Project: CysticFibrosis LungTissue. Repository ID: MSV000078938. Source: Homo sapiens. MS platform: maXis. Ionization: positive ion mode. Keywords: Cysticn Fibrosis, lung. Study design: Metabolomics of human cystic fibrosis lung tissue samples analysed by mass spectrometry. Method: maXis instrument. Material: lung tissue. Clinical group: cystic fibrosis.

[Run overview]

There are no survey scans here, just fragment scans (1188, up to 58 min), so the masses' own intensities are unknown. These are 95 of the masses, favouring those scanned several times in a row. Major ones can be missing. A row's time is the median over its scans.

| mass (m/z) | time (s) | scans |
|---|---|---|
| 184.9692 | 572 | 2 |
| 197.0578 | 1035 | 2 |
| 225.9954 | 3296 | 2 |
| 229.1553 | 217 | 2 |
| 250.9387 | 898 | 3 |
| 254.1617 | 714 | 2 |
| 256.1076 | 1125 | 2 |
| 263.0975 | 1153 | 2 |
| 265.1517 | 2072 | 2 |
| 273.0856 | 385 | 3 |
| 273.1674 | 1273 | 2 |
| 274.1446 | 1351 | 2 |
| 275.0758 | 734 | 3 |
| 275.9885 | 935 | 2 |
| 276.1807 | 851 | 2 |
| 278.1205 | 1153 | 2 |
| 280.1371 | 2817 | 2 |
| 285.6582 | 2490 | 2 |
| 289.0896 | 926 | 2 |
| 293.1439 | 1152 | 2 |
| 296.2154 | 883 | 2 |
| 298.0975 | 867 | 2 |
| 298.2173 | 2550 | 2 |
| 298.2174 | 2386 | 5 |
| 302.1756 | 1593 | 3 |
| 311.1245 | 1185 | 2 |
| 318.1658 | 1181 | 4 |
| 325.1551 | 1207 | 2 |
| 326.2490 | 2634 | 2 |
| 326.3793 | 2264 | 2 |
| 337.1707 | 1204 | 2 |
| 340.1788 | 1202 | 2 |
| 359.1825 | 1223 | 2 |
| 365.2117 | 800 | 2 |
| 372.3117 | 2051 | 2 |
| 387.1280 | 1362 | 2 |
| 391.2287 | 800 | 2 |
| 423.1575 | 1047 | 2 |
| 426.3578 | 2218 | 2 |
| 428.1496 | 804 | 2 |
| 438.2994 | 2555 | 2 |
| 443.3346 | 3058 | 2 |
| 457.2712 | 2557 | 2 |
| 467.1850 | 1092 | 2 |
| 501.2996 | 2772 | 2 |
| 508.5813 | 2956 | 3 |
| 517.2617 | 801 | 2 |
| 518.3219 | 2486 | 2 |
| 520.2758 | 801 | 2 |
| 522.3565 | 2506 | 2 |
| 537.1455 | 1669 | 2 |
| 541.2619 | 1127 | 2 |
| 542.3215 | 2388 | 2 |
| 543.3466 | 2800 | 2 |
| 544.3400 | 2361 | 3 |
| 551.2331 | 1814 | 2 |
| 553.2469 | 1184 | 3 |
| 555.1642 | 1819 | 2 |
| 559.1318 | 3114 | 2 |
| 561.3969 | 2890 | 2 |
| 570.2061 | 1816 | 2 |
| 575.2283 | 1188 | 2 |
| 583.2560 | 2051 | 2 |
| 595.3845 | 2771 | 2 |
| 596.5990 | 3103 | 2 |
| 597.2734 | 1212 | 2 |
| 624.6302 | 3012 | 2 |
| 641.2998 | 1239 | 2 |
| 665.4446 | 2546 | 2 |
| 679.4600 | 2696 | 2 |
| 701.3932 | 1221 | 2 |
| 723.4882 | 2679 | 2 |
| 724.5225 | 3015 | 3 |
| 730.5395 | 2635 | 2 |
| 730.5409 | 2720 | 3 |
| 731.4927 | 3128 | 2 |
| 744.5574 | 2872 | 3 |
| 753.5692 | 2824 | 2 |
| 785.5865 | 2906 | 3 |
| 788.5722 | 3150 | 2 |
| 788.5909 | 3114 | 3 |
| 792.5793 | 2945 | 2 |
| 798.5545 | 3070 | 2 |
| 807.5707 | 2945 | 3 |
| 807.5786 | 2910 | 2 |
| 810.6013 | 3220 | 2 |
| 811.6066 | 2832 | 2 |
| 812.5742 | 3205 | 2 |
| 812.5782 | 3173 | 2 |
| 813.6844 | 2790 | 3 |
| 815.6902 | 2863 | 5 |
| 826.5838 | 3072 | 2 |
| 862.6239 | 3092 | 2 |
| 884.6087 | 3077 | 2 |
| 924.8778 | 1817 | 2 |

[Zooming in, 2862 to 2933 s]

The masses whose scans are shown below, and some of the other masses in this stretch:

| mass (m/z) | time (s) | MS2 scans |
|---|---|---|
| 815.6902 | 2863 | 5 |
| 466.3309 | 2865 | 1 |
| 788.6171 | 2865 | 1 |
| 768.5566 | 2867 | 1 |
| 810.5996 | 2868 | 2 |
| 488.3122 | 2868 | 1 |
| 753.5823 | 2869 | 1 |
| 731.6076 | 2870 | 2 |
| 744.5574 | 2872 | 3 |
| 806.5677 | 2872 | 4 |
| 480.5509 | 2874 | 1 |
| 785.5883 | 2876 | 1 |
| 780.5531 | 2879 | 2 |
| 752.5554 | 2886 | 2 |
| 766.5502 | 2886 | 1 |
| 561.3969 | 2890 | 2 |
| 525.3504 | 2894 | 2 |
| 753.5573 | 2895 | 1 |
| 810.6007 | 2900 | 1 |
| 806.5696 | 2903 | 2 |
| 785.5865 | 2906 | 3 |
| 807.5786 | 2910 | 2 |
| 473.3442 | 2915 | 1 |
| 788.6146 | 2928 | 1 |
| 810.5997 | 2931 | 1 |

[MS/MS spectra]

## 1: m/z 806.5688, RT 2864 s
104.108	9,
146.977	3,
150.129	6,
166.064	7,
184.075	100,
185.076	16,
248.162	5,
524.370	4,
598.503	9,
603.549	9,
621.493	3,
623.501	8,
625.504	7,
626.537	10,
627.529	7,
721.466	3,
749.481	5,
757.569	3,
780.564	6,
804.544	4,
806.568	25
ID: C46H81NO8P+; most likely C46H80NO8P as [M+H]+. No structure assigned. Confidence 0.95. Class: Glycerophospholipids.
Peak formulas, by exact mass:
- 104.108 C5H14NO+
- 150.129 C10H16N+
- 806.568 C46H81NO8P+ (precursor)

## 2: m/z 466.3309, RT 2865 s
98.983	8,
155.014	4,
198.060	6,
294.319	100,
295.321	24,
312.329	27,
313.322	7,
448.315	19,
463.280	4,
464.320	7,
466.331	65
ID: C23H49NO6P+; most likely C23H48NO6P as [M+H]+. No structure assigned. Confidence 0.97. Class: Glycerophospholipids.
Structure candidates for C23H48NO6P [M+H]+, most likely first:
- CCCCCCCCC=CCCCCCCCCNCCOP(=O)(O)OCC(O)CO (in silico) (0.09)
- not listed (0.91)
Peak formulas, by exact mass:
- 98.983 H4O4P+
- 294.319 C20H40N+
- 312.329 C20H42NO+
- 448.315 C23H47NO5P+ (loss of H2O)
- 466.331 C23H49NO6P+ (precursor)

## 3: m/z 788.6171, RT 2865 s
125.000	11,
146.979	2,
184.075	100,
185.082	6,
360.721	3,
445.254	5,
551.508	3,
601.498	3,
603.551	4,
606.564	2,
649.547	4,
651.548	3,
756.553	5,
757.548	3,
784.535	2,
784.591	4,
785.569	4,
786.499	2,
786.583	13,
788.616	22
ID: C44H87NO8P+; most likely C44H86NO8P as [M+H]+. No structure assigned. Confidence 0.94.
Peak formulas, by exact mass:
- 125.000 C2H6O4P+
- 185.082 C9H13O4+
- 788.616 C44H87NO8P+ (precursor)

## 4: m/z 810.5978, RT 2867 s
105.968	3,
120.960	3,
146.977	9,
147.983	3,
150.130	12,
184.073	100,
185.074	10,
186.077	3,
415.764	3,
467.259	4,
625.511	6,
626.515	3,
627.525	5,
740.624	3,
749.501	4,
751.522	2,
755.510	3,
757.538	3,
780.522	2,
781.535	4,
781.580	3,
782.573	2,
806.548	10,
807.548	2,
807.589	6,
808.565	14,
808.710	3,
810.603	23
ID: Comes out with scan 3, and together they fit one molecule, C44H86NO8P, as [M+H]+ there and [M+Na]+ here. Going by this scan only: C46H85NO8P+; most likely C46H84NO8P as [M+H]+. No structure assigned. Confidence 0.88. Class: Glycerophospholipids. This scan alone may not settle the call.
Peak formulas, by exact mass:
- 150.130 C10H16N+
- 184.073 C5H15NO4P+
- 810.603 C46H85NO8P+ (precursor)

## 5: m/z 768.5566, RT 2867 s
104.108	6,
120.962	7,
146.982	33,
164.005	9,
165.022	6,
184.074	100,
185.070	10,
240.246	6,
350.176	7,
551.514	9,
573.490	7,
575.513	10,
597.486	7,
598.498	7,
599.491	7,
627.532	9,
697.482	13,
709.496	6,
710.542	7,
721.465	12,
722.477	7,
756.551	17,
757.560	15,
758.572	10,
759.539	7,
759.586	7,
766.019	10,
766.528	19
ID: Ion formula probably C43H79NO8P+. Confidence 0.83. Class: Glycerophospholipids.
Peak formulas, by exact mass:
- 104.108 C5H14NO+
- 551.514 C39H67O+
- 573.490 C37H65O4+
- 627.532 C41H71O4+
- 697.482 C39H70O8P+ (loss of C4H9N)
- 710.542 C41H77NO6P+ (loss of C2H2O2)

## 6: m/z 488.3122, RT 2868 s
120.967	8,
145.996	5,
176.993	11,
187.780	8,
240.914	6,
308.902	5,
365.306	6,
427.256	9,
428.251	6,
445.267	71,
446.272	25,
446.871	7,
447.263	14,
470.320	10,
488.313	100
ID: Comes out with scan 2, and the two masses fit one molecule, C23H48NO6P, as [M+H]+ there and [M+Na]+ here. A weak lead: LPE O-18:1, C23H48NO6P, [M+Na]+. Confidence 0.51.
Peak formulas, by exact mass:
- 145.996 C2H6NNaO3P+
- 176.993 C3H7NaO5P+
- 427.256 C21H41NaO5P+ (loss of C2H7NO)
- 428.251 C20H40NNaO5P+ (loss of C3H8O)
- 445.267 C21H43NaO6P+ (loss of C2H5N)
- 488.313 C23H48NNaO6P+ (precursor)

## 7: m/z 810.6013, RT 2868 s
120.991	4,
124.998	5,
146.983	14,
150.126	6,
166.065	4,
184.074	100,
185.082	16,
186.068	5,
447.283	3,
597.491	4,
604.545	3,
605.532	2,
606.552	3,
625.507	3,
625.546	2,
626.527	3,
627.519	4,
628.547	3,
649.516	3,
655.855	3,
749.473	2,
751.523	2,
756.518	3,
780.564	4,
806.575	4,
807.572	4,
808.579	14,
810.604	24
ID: Appears at about the same time as scan 3, and together they fit one molecule, C44H86NO8P, as [M+H]+ there and [M+Na]+ here. That would make the ion C44H86NNaO8P+.
Peak formulas, by exact mass:
- 185.082 C9H13O4+
- 810.604 C44H86NNaO8P+ (precursor)

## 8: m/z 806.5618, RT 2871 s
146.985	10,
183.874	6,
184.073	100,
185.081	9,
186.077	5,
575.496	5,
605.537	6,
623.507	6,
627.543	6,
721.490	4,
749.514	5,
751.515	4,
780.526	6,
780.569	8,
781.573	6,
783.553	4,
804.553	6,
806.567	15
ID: C46H81NO8P+; most likely C46H80NO8P as [M+H]+. No structure assigned. Confidence 0.86. Class: Glycerophospholipids. This scan alone may not settle the call.
Peak formulas, by exact mass:
- 146.985 C4H4O4P+
- 184.073 C5H15NO4P+
- 185.081 C9H13O4+
- 749.514 C43H74O8P+ (loss of C3H7N)
- 806.567 C46H81NO8P+ (precursor)

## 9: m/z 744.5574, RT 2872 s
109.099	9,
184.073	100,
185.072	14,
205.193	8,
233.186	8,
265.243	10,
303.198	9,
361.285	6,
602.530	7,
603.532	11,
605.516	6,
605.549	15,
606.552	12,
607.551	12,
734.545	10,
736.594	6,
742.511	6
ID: Ion formula probably C41H79NO8P+. Confidence 0.79. Class: Glycerophospholipids.
Peak formulas, by exact mass:
- 184.073 C5H15NO4P+
- 205.193 C15H25+
- 303.198 C19H27O3+
- 603.532 C39H71O4+
- 605.516 C38H69O5+

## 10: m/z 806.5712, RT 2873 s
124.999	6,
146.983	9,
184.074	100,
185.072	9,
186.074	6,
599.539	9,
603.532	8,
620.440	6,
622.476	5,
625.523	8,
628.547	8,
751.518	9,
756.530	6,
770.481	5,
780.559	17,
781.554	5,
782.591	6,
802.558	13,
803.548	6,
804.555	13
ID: C46H81NO8P+; most likely C46H80NO8P as [M+H]+. No structure assigned. Confidence 0.98.
Peak formulas, by exact mass:
- 124.999 C2H6O4P+
- 146.983 C4H4O4P+
- 184.074 C5H15NO4P+
- 186.074 C8H12NO4+
- 620.440 C36H63NO5P+
- 756.530 C45H75NO6P+
- 780.559 C44H79NO8P+ (loss of C2H2)

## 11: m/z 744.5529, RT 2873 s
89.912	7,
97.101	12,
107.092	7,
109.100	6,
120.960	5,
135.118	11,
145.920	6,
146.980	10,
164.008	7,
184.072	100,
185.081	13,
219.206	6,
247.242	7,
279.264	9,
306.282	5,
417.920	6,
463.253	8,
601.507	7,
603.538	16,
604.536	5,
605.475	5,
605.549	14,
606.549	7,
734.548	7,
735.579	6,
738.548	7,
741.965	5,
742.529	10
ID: The ion is C41H79NO8P+. Confidence 0.96. Class: Glycerophospholipids.
Peak formulas, by exact mass:
- 97.101 C7H13+
- 109.100 C8H13+
- 135.118 C10H15+
- 184.072 C5H15NO4P+
- 185.081 C9H13O4+
- 247.242 C18H31+
- 306.282 C20H36NO+
- 603.538 C39H71O4+
- 606.549 C38H72NO4+

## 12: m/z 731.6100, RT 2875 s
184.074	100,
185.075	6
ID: The ion is C41H84N2O6P+. Confidence 1.00. Class: Sphingolipids.

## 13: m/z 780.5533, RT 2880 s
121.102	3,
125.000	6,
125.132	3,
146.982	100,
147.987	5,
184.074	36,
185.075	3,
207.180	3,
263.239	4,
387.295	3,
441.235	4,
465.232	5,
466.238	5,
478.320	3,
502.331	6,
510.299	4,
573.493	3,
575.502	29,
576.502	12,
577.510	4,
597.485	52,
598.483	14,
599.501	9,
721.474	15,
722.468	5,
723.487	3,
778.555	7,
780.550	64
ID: A weak lead: PC 34:2, C42H80NO8P, [M+Na]+. Confidence 0.55.
Peak formulas, by exact mass:
- 146.982 C2H5NaO4P+
- 721.474 C39H71NaO8P+ (loss of C3H9N)
- 722.468 C38H70NNaO8P+ (loss of C4H10)
- 780.550 C42H80NNaO8P+ (precursor)

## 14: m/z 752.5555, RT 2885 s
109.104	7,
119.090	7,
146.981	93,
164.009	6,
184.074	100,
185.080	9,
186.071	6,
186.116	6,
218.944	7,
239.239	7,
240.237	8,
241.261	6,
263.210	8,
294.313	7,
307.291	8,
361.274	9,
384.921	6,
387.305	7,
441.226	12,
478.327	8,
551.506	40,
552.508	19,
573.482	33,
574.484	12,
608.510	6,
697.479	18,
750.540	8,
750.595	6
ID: Ion formula probably C43H79NO7P+. Confidence 0.52.
Peak formulas, by exact mass:
- 164.009 C4H7NO4P+
- 184.074 C5H15NO4P+
- 239.239 C16H31O+
- 294.313 C20H40N+
- 361.274 C23H37O3+
- 478.327 C24H49NO6P+
- 551.506 C35H67O4+

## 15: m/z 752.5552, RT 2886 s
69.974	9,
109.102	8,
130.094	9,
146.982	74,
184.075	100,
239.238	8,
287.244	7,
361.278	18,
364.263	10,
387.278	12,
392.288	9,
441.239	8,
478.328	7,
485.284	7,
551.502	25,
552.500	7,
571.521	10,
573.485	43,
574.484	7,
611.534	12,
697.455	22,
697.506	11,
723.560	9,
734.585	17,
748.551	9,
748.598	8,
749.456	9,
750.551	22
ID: Ion formula probably C43H79NO7P+. Confidence 0.58.
Peak formulas, by exact mass:
- 109.102 C8H13+
- 239.238 C16H31O+
- 392.288 C20H43NO4P+
- 441.239 C23H38O6P+
- 478.328 C24H49NO6P+
- 552.500 C34H66NO4+
- 574.484 C36H64NO4+

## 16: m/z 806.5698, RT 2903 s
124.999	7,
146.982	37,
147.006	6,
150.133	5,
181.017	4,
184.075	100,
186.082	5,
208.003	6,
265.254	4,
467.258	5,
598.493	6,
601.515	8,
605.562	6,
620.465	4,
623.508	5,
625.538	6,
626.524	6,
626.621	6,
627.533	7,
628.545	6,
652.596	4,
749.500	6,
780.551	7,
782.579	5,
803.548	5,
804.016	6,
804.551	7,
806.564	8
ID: C46H81NO8P+; most likely C46H80NO8P as [M+H]+. No structure assigned. Confidence 0.82.
Peak formulas, by exact mass:
- 124.999 C2H6O4P+
- 265.254 C18H33O+
- 467.258 C25H40O6P+
- 598.493 C35H69NO4P+
- 620.465 C33H67NO7P+
- 626.621 C43H80NO+
- 780.551 C44H79NO8P+ (loss of C2H2)
- 806.564 C46H81NO8P+ (precursor)

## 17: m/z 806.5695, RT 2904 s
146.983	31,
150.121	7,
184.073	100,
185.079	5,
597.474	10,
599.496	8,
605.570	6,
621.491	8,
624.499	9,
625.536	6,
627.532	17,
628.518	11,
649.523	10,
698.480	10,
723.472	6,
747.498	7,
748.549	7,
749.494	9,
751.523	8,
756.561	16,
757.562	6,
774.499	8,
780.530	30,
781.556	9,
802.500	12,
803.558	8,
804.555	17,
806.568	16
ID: C46H81NO8P+; most likely C46H80NO8P as [M+H]+. No structure assigned. Confidence 0.82.
Peak formulas, by exact mass:
- 146.983 C4H4O4P+
- 184.073 C5H15NO4P+
- 698.480 C38H69NO8P+
- 747.498 C43H72O8P+ (loss of C3H9N)
- 751.523 C43H76O8P+ (loss of C3H5N)
- 806.568 C46H81NO8P+ (precursor)

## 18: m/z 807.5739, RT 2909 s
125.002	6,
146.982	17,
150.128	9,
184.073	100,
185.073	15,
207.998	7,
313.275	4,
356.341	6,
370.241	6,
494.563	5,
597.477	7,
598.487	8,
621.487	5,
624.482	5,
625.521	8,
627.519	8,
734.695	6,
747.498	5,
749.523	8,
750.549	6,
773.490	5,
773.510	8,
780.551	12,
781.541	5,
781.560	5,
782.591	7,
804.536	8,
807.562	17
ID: Probably PC 38:6, C46H80NO8P, as [M+H]+. The selected precursor is its M+1 isotope peak. Confidence 0.76.

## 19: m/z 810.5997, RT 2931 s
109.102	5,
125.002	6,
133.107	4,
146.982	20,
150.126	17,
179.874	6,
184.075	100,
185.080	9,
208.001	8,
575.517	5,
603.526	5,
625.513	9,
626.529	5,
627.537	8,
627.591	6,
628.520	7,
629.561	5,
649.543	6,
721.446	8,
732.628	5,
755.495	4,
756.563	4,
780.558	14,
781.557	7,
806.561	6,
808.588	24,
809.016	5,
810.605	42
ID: The ion is C44H86NNaO8P+. Another ion of the same compound would help confirm this. Confidence 0.92.
Peak formulas, by exact mass:
- 109.102 C8H13+
- 146.982 C2H5NaO4P+
- 780.558 C42H80NNaO8P+ (loss of C2H6)
- 810.605 C44H86NNaO8P+ (precursor)

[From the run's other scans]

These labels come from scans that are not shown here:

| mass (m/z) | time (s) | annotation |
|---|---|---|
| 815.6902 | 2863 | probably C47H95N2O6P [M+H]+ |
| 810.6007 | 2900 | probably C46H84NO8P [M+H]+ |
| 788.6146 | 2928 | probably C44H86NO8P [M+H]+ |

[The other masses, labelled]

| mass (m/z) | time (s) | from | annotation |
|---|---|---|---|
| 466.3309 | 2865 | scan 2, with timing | probably [M+H]+ of the molecule that gives 488.3122 (tentatively LPE O-18:1) |
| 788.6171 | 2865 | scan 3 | probably C44H86NO8P [M+H]+ |
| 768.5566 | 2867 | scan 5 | tentatively C43H79NO8P+ |
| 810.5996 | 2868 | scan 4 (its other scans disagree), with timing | probably C46H84NO8P [M+H]+, though it may just be [M+Na]+ of the molecule that gives 788.6171 (C44H86NO8P) |
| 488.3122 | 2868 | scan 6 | tentatively LPE O-18:1, C23H48NO6P [M+Na]+ |
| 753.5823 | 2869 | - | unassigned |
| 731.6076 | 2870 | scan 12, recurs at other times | C41H84N2O6P+ (perhaps background, or a peak's tail) |
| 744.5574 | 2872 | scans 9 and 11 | tentatively C41H79NO8P+ |
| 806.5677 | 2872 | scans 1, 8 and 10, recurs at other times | probably C46H80NO8P [M+H]+ (perhaps background, or a peak's tail) |
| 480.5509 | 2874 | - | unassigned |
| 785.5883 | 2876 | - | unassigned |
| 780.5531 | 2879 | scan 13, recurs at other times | tentatively PC 34:2, C42H80NO8P [M+Na]+ (perhaps background, or a peak's tail) |
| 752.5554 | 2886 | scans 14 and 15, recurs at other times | tentatively C43H79NO7P+ (perhaps background, or a peak's tail) |
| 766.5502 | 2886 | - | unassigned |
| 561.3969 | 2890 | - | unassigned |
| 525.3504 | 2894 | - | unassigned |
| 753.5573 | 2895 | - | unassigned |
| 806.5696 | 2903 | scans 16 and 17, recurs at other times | probably C46H80NO8P [M+H]+ (perhaps background, or a peak's tail) |
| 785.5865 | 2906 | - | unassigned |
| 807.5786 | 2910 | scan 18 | perhaps an isotope peak of C46H81NO8P+ |
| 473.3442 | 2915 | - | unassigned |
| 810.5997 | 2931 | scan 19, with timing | probably [M+Na]+ of the molecule that gives 788.6146 (C44H86NO8P) |

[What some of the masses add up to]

- At 2868 s, 2 masses probably come from one molecule, tentatively LPE O-18:1 (C23H48NO6P): 488.3122 [M+Na]+ and 466.3309 [M+H]+.
- At 2928 s, 2 masses probably come from one molecule, C44H86NO8P: 788.6146 [M+H]+ and 810.5997 [M+Na]+.